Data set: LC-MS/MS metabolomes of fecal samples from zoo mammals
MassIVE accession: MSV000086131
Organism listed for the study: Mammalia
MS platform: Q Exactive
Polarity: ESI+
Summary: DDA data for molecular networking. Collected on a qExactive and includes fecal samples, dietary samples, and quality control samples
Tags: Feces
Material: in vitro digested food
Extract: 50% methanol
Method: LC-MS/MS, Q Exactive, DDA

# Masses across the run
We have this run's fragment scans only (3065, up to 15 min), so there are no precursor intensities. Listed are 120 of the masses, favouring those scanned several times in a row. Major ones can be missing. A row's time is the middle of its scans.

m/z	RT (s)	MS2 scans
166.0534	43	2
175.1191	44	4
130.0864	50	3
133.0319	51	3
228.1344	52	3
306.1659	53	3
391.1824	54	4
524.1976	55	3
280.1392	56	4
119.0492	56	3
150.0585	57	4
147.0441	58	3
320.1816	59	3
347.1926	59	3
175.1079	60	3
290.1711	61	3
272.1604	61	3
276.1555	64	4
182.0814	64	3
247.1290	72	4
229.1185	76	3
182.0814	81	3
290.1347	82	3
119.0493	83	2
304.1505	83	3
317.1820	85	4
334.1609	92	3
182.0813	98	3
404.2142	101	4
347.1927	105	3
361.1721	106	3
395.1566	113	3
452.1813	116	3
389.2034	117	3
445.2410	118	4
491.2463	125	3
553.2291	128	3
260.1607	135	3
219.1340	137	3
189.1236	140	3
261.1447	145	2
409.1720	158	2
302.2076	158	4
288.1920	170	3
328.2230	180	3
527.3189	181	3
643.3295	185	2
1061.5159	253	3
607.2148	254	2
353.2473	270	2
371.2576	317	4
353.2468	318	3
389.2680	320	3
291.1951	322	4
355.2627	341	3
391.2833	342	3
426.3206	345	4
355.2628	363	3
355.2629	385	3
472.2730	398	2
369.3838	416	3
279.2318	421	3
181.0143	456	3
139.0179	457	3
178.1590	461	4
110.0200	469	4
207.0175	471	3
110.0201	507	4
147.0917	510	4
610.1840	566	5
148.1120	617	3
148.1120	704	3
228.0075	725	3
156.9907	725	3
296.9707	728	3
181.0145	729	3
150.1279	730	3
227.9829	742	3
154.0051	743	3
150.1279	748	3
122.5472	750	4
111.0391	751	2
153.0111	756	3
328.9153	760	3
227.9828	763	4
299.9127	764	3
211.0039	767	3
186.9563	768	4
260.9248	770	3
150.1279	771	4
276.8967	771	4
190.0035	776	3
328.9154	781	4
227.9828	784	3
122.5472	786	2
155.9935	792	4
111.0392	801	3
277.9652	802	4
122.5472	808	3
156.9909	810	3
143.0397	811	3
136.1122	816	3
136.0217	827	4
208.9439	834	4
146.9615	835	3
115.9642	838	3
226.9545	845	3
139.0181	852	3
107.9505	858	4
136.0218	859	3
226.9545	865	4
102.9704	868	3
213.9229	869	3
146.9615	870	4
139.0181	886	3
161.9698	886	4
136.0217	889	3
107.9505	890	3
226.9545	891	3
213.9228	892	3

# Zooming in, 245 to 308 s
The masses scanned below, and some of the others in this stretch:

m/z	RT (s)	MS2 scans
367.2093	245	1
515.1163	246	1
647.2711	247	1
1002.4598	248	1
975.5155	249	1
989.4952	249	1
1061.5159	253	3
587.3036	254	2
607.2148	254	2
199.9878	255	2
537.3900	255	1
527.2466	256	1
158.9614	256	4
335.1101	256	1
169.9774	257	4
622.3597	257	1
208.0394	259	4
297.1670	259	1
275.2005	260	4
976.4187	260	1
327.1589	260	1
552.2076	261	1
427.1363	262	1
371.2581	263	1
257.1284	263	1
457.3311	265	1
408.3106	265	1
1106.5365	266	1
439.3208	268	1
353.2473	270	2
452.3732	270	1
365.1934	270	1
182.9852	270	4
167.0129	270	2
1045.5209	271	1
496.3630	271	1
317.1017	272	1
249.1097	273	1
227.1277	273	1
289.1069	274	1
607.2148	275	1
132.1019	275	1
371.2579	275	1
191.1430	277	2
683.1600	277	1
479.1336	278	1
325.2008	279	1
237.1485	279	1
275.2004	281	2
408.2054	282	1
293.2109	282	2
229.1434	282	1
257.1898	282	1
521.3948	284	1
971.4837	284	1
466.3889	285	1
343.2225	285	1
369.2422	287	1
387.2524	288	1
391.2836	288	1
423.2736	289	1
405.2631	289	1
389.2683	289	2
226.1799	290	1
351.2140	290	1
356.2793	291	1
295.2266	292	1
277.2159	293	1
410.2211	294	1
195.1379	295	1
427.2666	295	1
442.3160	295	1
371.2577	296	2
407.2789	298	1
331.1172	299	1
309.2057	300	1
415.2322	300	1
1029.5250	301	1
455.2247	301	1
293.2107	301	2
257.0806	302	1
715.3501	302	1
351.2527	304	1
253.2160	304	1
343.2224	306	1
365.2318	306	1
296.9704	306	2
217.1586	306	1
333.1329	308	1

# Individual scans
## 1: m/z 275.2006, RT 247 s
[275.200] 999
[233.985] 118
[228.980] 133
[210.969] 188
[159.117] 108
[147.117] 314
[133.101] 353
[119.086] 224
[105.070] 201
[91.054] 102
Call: The ion is C18H27O2+. Estimated probability 1.00. Class: Fatty Acyls.
Assigned peaks: 91.054 C7H7+; 105.070 C8H9+; 119.086 C9H11+; 133.101 C10H13+; 147.117 C11H15+; 159.117 C12H15+; 275.200 C18H27O2+ (precursor)

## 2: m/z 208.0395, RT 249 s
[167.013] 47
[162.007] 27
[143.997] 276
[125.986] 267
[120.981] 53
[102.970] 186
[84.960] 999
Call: Likely calcium adduct ion: CaC7H10N3O2+. Estimated probability 0.80.

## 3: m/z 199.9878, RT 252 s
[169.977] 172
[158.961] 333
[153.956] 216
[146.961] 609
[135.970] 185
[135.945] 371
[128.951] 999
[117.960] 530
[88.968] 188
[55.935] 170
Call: Likely inorganic or metal-containing ion. Estimated probability 0.80.

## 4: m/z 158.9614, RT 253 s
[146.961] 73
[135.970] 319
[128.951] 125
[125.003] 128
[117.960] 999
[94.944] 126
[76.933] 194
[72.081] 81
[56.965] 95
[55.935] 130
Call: Likely salt cluster ion. Estimated probability 0.80.

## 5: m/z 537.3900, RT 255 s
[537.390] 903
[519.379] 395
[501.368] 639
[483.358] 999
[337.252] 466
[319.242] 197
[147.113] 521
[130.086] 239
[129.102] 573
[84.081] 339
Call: Level 2: Lys-CA | C30H52N2O6 | [M+H]+ | CC(CCC(=O)NC(CCCCN)C(=O)O)C1CCC2C3C(O)CC4CC(O)CCC4(C)C3CC(O)C12C.
Assigned peaks: 84.081 C5H10N+; 129.102 C6H13N2O+; 130.086 C6H12NO2+ (piece *C(CCCCN)C(=O)O); 147.113 C6H15N2O2+ (piece *NC(CCCCN)C(=O)O); 483.358 C30H47N2O3+ (loss of 3 H2O); 501.368 C30H49N2O4+ (loss of 2 H2O); 519.379 C30H51N2O5+ (loss of H2O); 537.390 C30H53N2O6+ (precursor)

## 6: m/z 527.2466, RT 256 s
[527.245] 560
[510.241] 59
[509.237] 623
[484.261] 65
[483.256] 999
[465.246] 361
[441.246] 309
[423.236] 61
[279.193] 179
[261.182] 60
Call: Likely formula C24H40O11 ([M+Na]+, ion C24H40NaO11+). Estimated probability 0.73.
Assigned peaks: 261.182 C15H26NaO2+; 279.193 C15H28NaO3+; 423.236 C21H36NaO7+; 441.246 C21H38NaO8+ (loss of C3H2O3); 465.246 C23H38NaO8+ (loss of CH2O3); 483.256 C23H40NaO9+ (loss of CO2); 509.237 C24H38NaO10+ (loss of H2O); 527.245 C24H40NaO11+ (precursor)

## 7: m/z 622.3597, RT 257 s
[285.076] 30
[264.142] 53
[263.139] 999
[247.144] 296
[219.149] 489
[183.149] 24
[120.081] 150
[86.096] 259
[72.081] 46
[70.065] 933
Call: Tentative composition C34H48N5O6+. Estimated probability 0.65.
Assigned peaks: 70.065 C4H8N+; 72.081 C4H10N+; 86.096 C5H12N+; 120.081 C8H10N+; 219.149 C13H19N2O+; 247.144 C14H19N2O2+; 263.139 C14H19N2O3+

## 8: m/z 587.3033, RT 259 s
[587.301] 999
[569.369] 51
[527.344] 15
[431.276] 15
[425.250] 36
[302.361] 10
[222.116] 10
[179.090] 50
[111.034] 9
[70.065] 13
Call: Mass differences fit C6H10O5 to 425.250. By mass alone: 70.065 C4H8N+.

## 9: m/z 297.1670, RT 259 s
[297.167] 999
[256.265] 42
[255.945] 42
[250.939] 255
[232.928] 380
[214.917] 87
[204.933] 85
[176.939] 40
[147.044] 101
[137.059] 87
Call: Likely inorganic or metal-containing ion. Estimated probability 0.80.

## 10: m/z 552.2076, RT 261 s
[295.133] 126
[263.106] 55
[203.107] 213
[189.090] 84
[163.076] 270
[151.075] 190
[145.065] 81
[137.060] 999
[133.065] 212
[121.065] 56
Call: Tentative composition C26H34NO12+. Estimated probability 0.76.
Assigned peaks: 121.065 C8H9O+; 133.065 C9H9O+; 137.060 C8H9O2+; 145.065 C10H9O+; 151.075 C9H11O2+; 163.076 C10H11O2+; 189.090 C12H13O2+; 203.107 C13H15O2+; 263.106 C18H15O2+; 295.133 C19H19O3+

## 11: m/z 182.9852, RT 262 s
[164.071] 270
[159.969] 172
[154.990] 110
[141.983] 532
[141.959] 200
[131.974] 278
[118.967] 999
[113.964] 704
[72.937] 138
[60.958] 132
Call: Likely inorganic or metal-containing ion. Estimated probability 0.80.

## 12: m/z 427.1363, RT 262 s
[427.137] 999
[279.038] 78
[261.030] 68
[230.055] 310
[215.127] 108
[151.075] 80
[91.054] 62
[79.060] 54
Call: Tentative composition C21H24NaO8+. Estimated probability 0.71.
Chance of each structure for C21H24O8 [M+Na]+: 17% armaosigenin, COc1cc(C(O)C(CO)Oc2c(OC)cc(C=CC=O)cc2OC)ccc1O; 83% none of these
Assigned peaks: 91.054 C7H7+; 151.075 C9H11O2+; 215.127 C11H19O4+; 230.055 C11H11NaO4+•; 427.137 C21H24NaO8+ (precursor)

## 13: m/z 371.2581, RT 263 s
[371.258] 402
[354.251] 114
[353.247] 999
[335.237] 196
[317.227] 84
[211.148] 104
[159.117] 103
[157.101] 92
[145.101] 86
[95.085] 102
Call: The ion is C24H35O3+. Estimated probability 1.00.
Assigned peaks: 95.085 C7H11+; 145.101 C11H13+; 157.101 C12H13+; 159.117 C12H15+; 211.148 C16H19+; 317.227 C24H29+ (loss of 3 H2O); 335.237 C24H31O+ (loss of 2 H2O); 353.247 C24H33O2+ (loss of H2O); 371.258 C24H35O3+ (precursor)

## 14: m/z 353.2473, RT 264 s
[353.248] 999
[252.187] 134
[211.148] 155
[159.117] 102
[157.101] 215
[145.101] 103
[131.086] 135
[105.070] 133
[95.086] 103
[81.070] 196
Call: The ion is C24H33O2+. Estimated probability 0.99. Class: Steroids and steroid derivatives.
Assigned peaks: 81.070 C6H9+; 95.086 C7H11+; 105.070 C8H9+; 131.086 C10H11+; 145.101 C11H13+; 157.101 C12H13+; 159.117 C12H15+; 211.148 C16H19+; 252.187 C19H24+•; 353.248 C24H33O2+ (precursor)

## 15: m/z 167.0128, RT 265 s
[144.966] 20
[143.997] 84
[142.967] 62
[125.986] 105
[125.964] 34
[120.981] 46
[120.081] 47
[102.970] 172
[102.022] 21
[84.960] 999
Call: Likely inorganic or metal-containing ion. Estimated probability 0.80.

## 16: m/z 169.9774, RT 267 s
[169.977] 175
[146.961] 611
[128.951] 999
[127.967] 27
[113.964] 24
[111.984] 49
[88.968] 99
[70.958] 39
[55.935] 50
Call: Likely inorganic or metal-containing ion. Estimated probability 0.80.

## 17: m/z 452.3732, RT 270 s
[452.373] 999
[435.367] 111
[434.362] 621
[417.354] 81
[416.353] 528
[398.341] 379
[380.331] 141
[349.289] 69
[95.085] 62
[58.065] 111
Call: The ion is C27H50NO4+. Estimated probability 1.00. Class: Steroids and steroid derivatives.
Assigned peaks: 58.065 C3H8N+; 95.085 C7H11+; 349.289 C26H37+; 380.331 C27H42N+; 398.341 C27H44NO+ (loss of 3 H2O); 416.353 C27H46NO2+ (loss of 2 H2O); 434.362 C27H48NO3+ (loss of H2O); 452.373 C27H50NO4+ (precursor)

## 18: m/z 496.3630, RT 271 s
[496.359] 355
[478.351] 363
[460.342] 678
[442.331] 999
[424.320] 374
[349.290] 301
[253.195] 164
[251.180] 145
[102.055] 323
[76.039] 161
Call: Likely formula C28H49NO6 ([M+H]+, ion C28H50NO6+). Estimated probability 0.91.
Assigned peaks: 76.039 C2H6NO2+; 102.055 C4H8NO2+; 251.180 C19H23+; 253.195 C19H25+; 349.290 C26H37+; 424.320 C28H42NO2+; 442.331 C28H44NO3+ (loss of 3 H2O); 460.342 C28H46NO4+ (loss of 2 H2O); 478.351 C28H48NO5+ (loss of H2O); 496.359 C28H50NO6+ (precursor)

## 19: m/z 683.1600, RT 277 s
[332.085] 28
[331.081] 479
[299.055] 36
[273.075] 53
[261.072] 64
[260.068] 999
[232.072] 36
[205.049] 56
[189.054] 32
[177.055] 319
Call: Ranked ion formulas (unconfirmed): C31H32NaO16+ 0.15.

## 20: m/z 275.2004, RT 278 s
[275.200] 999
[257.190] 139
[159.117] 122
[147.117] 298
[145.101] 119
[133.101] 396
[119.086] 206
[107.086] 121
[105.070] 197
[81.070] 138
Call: The ion is C18H27O2+. Estimated probability 1.00. Class: Fatty Acyls.
Assigned peaks: 81.070 C6H9+; 105.070 C8H9+; 107.086 C8H11+; 119.086 C9H11+; 133.101 C10H13+; 145.101 C11H13+; 147.117 C11H15+; 159.117 C12H15+; 257.190 C18H25O+ (loss of H2O); 275.200 C18H27O2+ (precursor)

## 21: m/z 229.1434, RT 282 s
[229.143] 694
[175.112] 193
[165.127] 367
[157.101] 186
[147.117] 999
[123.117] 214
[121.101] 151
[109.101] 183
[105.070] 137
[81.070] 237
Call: Level 3: C12H20O4 | [M+H]+ | FA 12:2;O2 or isomer. Only the carbons, unsaturation and extra oxygens of the chain are known. Class: fatty acid.
Assigned peaks: 81.070 C6H9+; 105.070 C8H9+; 109.101 C8H13+; 121.101 C9H13+; 123.117 C9H15+; 147.117 C11H15+; 157.101 C12H13+; 165.127 C11H17O+ (loss of CH2O2 + H2O); 175.112 C12H15O+ (loss of 3 H2O); 229.143 C12H21O4+ (precursor)

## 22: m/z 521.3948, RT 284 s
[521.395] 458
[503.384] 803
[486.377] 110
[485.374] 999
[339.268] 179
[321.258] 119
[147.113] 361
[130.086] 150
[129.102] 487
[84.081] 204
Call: Level 2: Lys-DCA | C30H52N2O5 | [M+H]+ | CC(CCC(=O)NC(CCCCN)C(=O)O)C1CCC2C3CCC4CC(O)CCC4(C)C3CC(O)C12C Ambiguous: Lys-CDCA (CC(CCC(=O)NC(CCCCN)C(=O)O)C1CCC2C3C(O)CC4CC(O)CCC4(C)C3CCC12C) fits too.
Assigned peaks: 84.081 C5H10N+; 129.102 C6H13N2O+; 130.086 C6H12NO2+; 147.113 C6H15N2O2+; 485.374 C30H49N2O3+ (loss of 2 H2O); 503.384 C30H51N2O4+ (loss of H2O); 521.395 C30H53N2O5+ (precursor)

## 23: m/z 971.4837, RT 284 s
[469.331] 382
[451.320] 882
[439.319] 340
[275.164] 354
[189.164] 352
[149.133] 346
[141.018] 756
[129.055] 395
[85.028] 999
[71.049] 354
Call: Tentatively CC1OC(OC2C(OC3C(OC4CCC5(C)C(CCC6(C)C5CC=C5C7CC(C)(C(=O)O)CC(=O)C7(C)CCC56C)C4(C)CO)OC(C(=O)O)C(O)C3O)OC(CO)C(O)C2O)C(O)C(O)C1O or a related isomer (C48H74O20, [M+H]+). Estimated probability 0.51.
Assigned peaks: 71.049 C4H7O+; 85.028 C4H5O2+; 129.055 C6H9O3+; 141.018 C6H5O4+; 149.133 C11H17+; 189.164 C14H21+; 275.164 C17H23O3+; 439.319 C29H43O3+; 451.320 C30H43O3+; 469.331 C30H45O4+

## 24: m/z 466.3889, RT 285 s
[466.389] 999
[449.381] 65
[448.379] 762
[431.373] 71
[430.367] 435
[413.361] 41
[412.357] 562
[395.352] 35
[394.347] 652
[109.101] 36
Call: Likely formula C28H51NO4 ([M+H]+, ion C28H52NO4+). Estimated probability 0.98. Class: Steroids and steroid derivatives.
Assigned peaks: 109.101 C8H13+; 394.347 C28H44N+; 412.357 C28H46NO+ (loss of 3 H2O); 430.367 C28H48NO2+ (loss of 2 H2O); 448.379 C28H50NO3+ (loss of H2O); 466.389 C28H52NO4+ (precursor)

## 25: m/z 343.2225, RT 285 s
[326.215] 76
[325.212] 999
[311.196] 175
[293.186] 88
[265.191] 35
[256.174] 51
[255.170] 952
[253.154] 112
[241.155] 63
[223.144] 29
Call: Likely formula C17H30N2O5 ([M+H]+, ion C17H31N2O5+). Estimated probability 0.90.
Chance of each structure for C17H30N2O5 [M+H]+: 21% CCCCC12CN3CC(C)(CN(C1)C3C(O)C(O)C(O)CO)C2=O; 79% none of these
Assigned peaks: 241.155 C12H21N2O3+; 253.154 C13H21N2O3+ (loss of C4H10O2); 255.170 C13H23N2O3+ (loss of C4H8O2); 293.186 C16H25N2O3+; 311.196 C16H27N2O4+ (loss of CH4O); 325.212 C17H29N2O4+ (loss of H2O)

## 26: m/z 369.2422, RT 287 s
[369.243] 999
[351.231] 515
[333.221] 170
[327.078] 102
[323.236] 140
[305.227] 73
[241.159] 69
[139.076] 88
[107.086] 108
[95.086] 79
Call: The ion is C24H33O3+. Estimated probability 0.99. Class: Steroids and steroid derivatives.
Assigned peaks: 95.086 C7H11+; 107.086 C8H11+; 139.076 C8H11O2+; 241.159 C17H21O+; 305.227 C23H29+ (loss of CH2O2 + H2O); 323.236 C23H31O+ (loss of CH2O2); 333.221 C24H29O+ (loss of 2 H2O); 351.231 C24H31O2+ (loss of H2O); 369.243 C24H33O3+ (precursor)

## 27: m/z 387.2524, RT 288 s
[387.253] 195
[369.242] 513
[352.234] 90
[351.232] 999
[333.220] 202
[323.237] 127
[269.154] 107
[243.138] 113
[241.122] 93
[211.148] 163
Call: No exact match. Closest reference: 3alpha,6beta,7beta,12alpha-Tetrahydroxy-5beta-cholan-24-oic Acid, CC(CCC(=O)O)C1CCC2C3C(O)C(O)C4CC(O)CCC4(C)C3CC(O)C12C ([M+H-2H2O]+ 389.2686), shifted by -2.0157 (-H2). 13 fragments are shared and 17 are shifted. Ion formula C24H35O4+. The link is tentative.
Assigned peaks: 211.148 C16H19+; 243.138 C16H19O2+; 323.237 C23H31O+ (loss of CH2O2 + H2O); 333.220 C24H29O+ (loss of 3 H2O); 351.232 C24H31O2+ (loss of 2 H2O); 369.242 C24H33O3+ (loss of H2O); 387.253 C24H35O4+ (precursor)

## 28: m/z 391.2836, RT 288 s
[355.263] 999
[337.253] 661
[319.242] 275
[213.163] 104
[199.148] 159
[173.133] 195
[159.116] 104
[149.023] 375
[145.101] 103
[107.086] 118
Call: The ion is C24H39O4+. Estimated probability 1.00. Class: Steroids and steroid derivatives.
Assigned peaks: 107.086 C8H11+; 145.101 C11H13+; 149.023 C8H5O3+; 159.116 C12H15+; 173.133 C13H17+; 199.148 C15H19+; 213.163 C16H21+; 319.242 C24H31+; 337.253 C24H33O+ (loss of 3 H2O); 355.263 C24H35O2+ (loss of 2 H2O)

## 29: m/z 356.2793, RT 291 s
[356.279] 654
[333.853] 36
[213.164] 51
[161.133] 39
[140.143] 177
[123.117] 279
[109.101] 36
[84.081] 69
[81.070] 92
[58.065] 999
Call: Likely formula C20H37NO4 ([M+H]+, ion C20H38NO4+). Estimated probability 0.97. Class: Fatty Acyls.
Chance of each structure for C20H37NO4 [M+H]+: 11% COC(=O)CCCCCCCCC(=O)OC1CC(C)(C)NC(C)(C)C1 (in silico); 3% CCC(C)(CC(C)(C)C(=O)OC)C(=O)OC1CC(C)(C)NC(C)(C)C1; 86% none of these
Assigned peaks: 58.065 C3H8N+; 81.070 C6H9+; 84.081 C5H10N+; 123.117 C9H15+; 140.143 C9H18N+; 356.279 C20H38NO4+ (precursor)

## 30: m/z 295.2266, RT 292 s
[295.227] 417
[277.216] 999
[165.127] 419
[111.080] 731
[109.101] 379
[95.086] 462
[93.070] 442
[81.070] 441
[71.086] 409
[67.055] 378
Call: The ion is C18H31O3+. Estimated probability 1.00.
Assigned peaks: 67.055 C5H7+; 71.086 C5H11+; 81.070 C6H9+; 93.070 C7H9+; 95.086 C7H11+; 109.101 C8H13+; 111.080 C7H11O+; 165.127 C11H17O+; 277.216 C18H29O2+ (loss of H2O); 295.227 C18H31O3+ (precursor)

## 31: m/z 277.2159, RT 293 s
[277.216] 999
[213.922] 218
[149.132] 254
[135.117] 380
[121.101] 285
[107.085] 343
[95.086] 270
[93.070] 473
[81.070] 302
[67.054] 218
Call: The ion is C18H29O2+. Estimated probability 1.00.
Assigned peaks: 67.054 C5H7+; 81.070 C6H9+; 93.070 C7H9+; 95.086 C7H11+; 107.085 C8H11+; 121.101 C9H13+; 135.117 C10H15+; 149.132 C11H17+; 277.216 C18H29O2+ (precursor)

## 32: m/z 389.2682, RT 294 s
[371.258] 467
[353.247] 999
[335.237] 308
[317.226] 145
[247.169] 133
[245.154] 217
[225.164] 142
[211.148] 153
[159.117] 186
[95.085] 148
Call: The ion is C24H37O4+. Estimated probability 1.00. Class: Steroids and steroid derivatives.
Assigned peaks: 95.085 C7H11+; 159.117 C12H15+; 211.148 C16H19+; 225.164 C17H21+; 245.154 C16H21O2+; 247.169 C16H23O2+; 317.226 C24H29+; 335.237 C24H31O+ (loss of 3 H2O); 353.247 C24H33O2+ (loss of 2 H2O); 371.258 C24H35O3+ (loss of H2O)

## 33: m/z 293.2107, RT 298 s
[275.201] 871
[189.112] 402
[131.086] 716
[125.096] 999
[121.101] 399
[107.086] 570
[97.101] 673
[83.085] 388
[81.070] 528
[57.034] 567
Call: The ion is C18H29O3+. Estimated probability 1.00. Class: Fatty Acyls.
Assigned peaks: 57.034 C3H5O+; 81.070 C6H9+; 83.085 C6H11+; 97.101 C7H13+; 107.086 C8H11+; 121.101 C9H13+; 125.096 C8H13O+; 131.086 C10H11+; 275.201 C18H27O2+ (loss of H2O)

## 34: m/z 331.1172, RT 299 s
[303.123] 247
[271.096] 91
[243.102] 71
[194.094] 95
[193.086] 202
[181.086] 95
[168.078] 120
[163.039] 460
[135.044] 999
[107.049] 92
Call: Likely formula C18H18O6 ([M+H]+, ion C18H19O6+). Estimated probability 0.98.
Chance of each structure for C18H18O6 [M+H]+: 14% COc1cc(C2COc3cc(O)ccc3C2=O)cc(OC)c1OC (in silico); 4% 3'-o-methylviolanone, COc1ccc(C2COc3cc(O)ccc3C2=O)c(OC)c1OC; 3% COc1cc(OC)c(C2COc3cc(O)ccc3C2=O)cc1OC; 79% none of these
Assigned peaks: 107.049 C7H7O+; 135.044 C8H7O2+; 163.039 C9H7O3+; 168.078 C9H12O3+•; 181.086 C10H13O3+; 193.086 C11H13O3+; 243.102 C15H15O3+ (loss of C3H4O3); 271.096 C16H15O4+ (loss of C2H4O2); 303.123 C17H19O5+ (loss of CO)

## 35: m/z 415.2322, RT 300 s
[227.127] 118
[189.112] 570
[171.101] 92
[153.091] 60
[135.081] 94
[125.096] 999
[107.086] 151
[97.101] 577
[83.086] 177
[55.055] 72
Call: The ion is C21H35O8+. Estimated probability 0.94.
Assigned peaks: 55.055 C4H7+; 83.086 C6H11+; 97.101 C7H13+; 107.086 C8H11+; 125.096 C8H13O+; 135.081 C9H11O+; 153.091 C9H13O2+; 171.101 C9H15O3+; 189.112 C9H17O4+

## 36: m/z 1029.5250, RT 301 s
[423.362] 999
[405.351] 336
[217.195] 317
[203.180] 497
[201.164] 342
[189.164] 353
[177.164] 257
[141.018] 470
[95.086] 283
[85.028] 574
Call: [M+H]+ of C51H80O21; probably Pisumsaponin I, CC1OC(OC2C(OC3C(OC4CCC5(C)C(CCC6(C)C5CC=C5C7CC(C)(C)CC(OC(=O)CC(=O)O)C7(C)CCC56C)C4(C)CO)OC(C(=O)O)C(O)C3O)OC(CO)C(O)C2O)C(O)C(O)C1O or a near isomer. Estimated probability 0.82. Class: Prenol lipids.
Chance of each structure for C51H80O21 [M+H]+: 8% Pisumsaponin I, CC1OC(OC2C(OC3C(OC4CCC5(C)C(CCC6(C)C5CC=C5C7CC(C)(C)CC(OC(=O)CC(=O)O)C7(C)CCC56C)C4(C)CO)OC(C(=O)O)C(O)C3O)OC(CO)C(O)C2O)C(O)C(O)C1O; 6% 3-(4'O-Malonyl)Rha(1-2)Gal(1-2)GluA-Soyasaponenol B( NMR), CC1OC(OC2C(OC3C(OC4CCC5(C)C(CCC6(C)C5CC=C5C7CC(C)(C)CC(O)C7(C)CCC56C)C4(C)CO)OC(C(=O)O)C(O)C3O)OC(CO)C(O)C2O)C(O)C(O)C1OC(=O)CC(=O)O; 86% none of these
Assigned peaks: 85.028 C4H5O2+; 95.086 C7H11+; 141.018 C6H5O4+; 177.164 C13H21+; 189.164 C14H21+; 201.164 C15H21+; 203.180 C15H23+; 217.195 C16H25+; 405.351 C30H45+; 423.362 C30H47O+

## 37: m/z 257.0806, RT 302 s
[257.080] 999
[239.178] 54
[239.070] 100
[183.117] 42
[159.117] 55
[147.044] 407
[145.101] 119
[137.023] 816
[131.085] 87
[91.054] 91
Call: [M+H]+ of C15H12O4; probably isoliquiritigenin, O=C(C=Cc1ccc(O)cc1)c1ccc(O)cc1O or a near isomer. Estimated probability 0.83. Class: Linear 1,3-diarylpropanoids.
Chance of each structure for C15H12O4 [M+H]+: 41% isoliquiritigenin, O=C(C=Cc1ccc(O)cc1)c1ccc(O)cc1O; 12% Liquiritigenin, O=C1CC(c2ccc(O)cc2)Oc2cc(O)ccc21; 47% none of these
Assigned peaks: 91.054 C7H7+; 137.023 C7H5O3+; 147.044 C9H7O2+; 239.070 C15H11O3+ (loss of H2O); 257.080 C15H13O4+ (precursor)

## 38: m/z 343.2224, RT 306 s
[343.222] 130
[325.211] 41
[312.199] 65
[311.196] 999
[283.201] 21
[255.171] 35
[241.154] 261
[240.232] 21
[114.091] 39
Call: Tentative composition C17H31N2O5+. Estimated probability 0.79.
Assigned peaks: 241.154 C12H21N2O3+; 311.196 C16H27N2O4+ (loss of CH4O); 325.211 C17H29N2O4+ (loss of H2O); 343.222 C17H31N2O5+ (precursor)

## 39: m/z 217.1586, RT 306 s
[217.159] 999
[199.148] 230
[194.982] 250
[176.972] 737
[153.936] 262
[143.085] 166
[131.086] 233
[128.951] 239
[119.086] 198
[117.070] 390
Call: The ion is C15H21O+. Estimated probability 0.98.
Assigned peaks: 117.070 C9H9+; 119.086 C9H11+ (loss of C6H10O); 131.086 C10H11+ (loss of C5H10O); 143.085 C11H11+ (loss of C4H10O); 199.148 C15H19+ (loss of H2O); 217.159 C15H21O+ (precursor)

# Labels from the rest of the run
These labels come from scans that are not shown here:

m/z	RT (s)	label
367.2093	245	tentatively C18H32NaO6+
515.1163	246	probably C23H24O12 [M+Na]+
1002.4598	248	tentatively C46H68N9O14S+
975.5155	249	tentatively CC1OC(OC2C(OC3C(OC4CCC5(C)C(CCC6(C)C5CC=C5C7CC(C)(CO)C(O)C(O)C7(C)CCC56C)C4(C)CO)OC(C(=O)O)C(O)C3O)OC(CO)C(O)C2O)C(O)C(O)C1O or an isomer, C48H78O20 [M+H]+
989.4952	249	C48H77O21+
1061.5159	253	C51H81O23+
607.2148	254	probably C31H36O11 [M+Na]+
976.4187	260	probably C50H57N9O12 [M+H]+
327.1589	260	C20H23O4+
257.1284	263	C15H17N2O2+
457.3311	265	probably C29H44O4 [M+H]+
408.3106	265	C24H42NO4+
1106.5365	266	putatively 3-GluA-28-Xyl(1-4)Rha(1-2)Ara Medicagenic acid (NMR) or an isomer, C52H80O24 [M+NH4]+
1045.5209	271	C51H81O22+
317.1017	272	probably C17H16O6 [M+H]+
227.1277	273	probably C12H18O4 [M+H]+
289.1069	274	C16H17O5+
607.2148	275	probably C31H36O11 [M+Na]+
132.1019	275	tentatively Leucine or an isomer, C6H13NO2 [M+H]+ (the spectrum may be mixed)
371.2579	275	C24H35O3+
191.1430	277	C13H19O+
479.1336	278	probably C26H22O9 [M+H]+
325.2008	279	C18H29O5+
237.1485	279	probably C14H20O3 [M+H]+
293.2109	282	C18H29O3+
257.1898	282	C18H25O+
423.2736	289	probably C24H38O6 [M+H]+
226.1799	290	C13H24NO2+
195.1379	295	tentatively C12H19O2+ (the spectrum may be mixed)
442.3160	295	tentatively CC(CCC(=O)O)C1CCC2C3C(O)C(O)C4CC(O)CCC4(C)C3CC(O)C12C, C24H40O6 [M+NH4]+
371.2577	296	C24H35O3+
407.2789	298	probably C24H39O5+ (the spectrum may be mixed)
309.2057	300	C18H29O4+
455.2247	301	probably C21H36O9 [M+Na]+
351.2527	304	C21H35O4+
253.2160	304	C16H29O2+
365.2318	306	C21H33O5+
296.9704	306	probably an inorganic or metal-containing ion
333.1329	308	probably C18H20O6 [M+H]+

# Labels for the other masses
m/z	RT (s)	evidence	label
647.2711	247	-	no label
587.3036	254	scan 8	no label
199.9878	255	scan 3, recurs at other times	probably an inorganic or metal-containing ion (perhaps background, or a peak's tail)
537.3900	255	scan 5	putatively Lys-CA, C30H52N2O6 [M+H]+
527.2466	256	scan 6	probably C24H40O11 [M+Na]+
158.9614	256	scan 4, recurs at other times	probably a salt cluster ion (perhaps background, or a peak's tail)
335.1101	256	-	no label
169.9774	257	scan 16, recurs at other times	probably an inorganic or metal-containing ion (perhaps background, or a peak's tail)
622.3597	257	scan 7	tentatively C34H48N5O6+
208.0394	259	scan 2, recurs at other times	probably a calcium adduct ion (perhaps background, or a peak's tail)
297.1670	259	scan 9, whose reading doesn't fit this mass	no label
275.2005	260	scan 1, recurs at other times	C18H27O2+ (perhaps background, or a peak's tail)
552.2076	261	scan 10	tentatively C26H34NO12+
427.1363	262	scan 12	tentatively C21H24NaO8+
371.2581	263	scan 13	C24H35O3+
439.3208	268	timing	probably [M+H-H2O]+ of the molecule that gives 457.3311 (C29H44O4)
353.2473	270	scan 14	C24H33O2+
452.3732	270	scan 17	C27H50NO4+
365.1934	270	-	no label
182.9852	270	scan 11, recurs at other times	probably an inorganic or metal-containing ion (perhaps background, or a peak's tail)
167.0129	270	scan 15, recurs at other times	probably an inorganic or metal-containing ion (perhaps background, or a peak's tail)
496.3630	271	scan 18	probably C28H49NO6 [M+H]+
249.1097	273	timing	probably [M+Na]+ of the molecule that gives 227.1277 (C12H18O4)
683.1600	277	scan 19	no label
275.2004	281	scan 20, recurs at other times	C18H27O2+ (perhaps background, or a peak's tail)
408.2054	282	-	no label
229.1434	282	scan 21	tentatively FA 12:2;O2 or an isomer, C12H20O4 [M+H]+
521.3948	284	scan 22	putatively Lys-DCA or an isomer, C30H52N2O5 [M+H]+
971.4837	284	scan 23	tentatively CC1OC(OC2C(OC3C(OC4CCC5(C)C(CCC6(C)C5CC=C5C7CC(C)(C(=O)O)CC(=O)C7(C)CCC56C)C4(C)CO)OC(C(=O)O)C(O)C3O)OC(CO)C(O)C2O)C(O)C(O)C1O or an isomer, C48H74O20 [M+H]+
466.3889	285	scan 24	probably C28H51NO4 [M+H]+
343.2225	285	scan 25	probably C17H30N2O5 [M+H]+
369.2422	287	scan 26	C24H33O3+
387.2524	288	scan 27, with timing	probably [M+H-2H2O]+ of the molecule that gives 423.2736 (C24H38O6)
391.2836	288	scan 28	C24H39O4+
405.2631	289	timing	probably [M+H-H2O]+ of the molecule that gives 423.2736 (C24H38O6)
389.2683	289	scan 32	C24H37O4+
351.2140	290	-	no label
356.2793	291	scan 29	probably C20H37NO4 [M+H]+
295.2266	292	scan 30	C18H31O3+
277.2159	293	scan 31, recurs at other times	C18H29O2+ (perhaps background, or a peak's tail)
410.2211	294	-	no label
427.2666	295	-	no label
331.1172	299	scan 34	probably C18H18O6 [M+H]+
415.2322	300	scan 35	C21H35O8+
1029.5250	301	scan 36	likely Pisumsaponin I or an isomer, C51H80O21 [M+H]+
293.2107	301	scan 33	C18H29O3+
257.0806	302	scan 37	likely isoliquiritigenin or an isomer, C15H12O4 [M+H]+
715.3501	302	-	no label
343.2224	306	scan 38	tentatively C17H31N2O5+
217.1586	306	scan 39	C15H21O+

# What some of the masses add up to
- At 265 s, 2 masses probably come from one molecule, C29H44O4: 457.3311 [M+H]+ and 439.3208 [M+H-H2O]+.
- At 273 s, 2 masses probably come from one molecule, C12H18O4: 227.1277 [M+H]+ and 249.1097 [M+Na]+.
- At 289 s, 3 masses probably come from one molecule, C24H38O6: 423.2736 [M+H]+, 405.2631 [M+H-H2O]+ and 387.2524 [M+H-2H2O]+.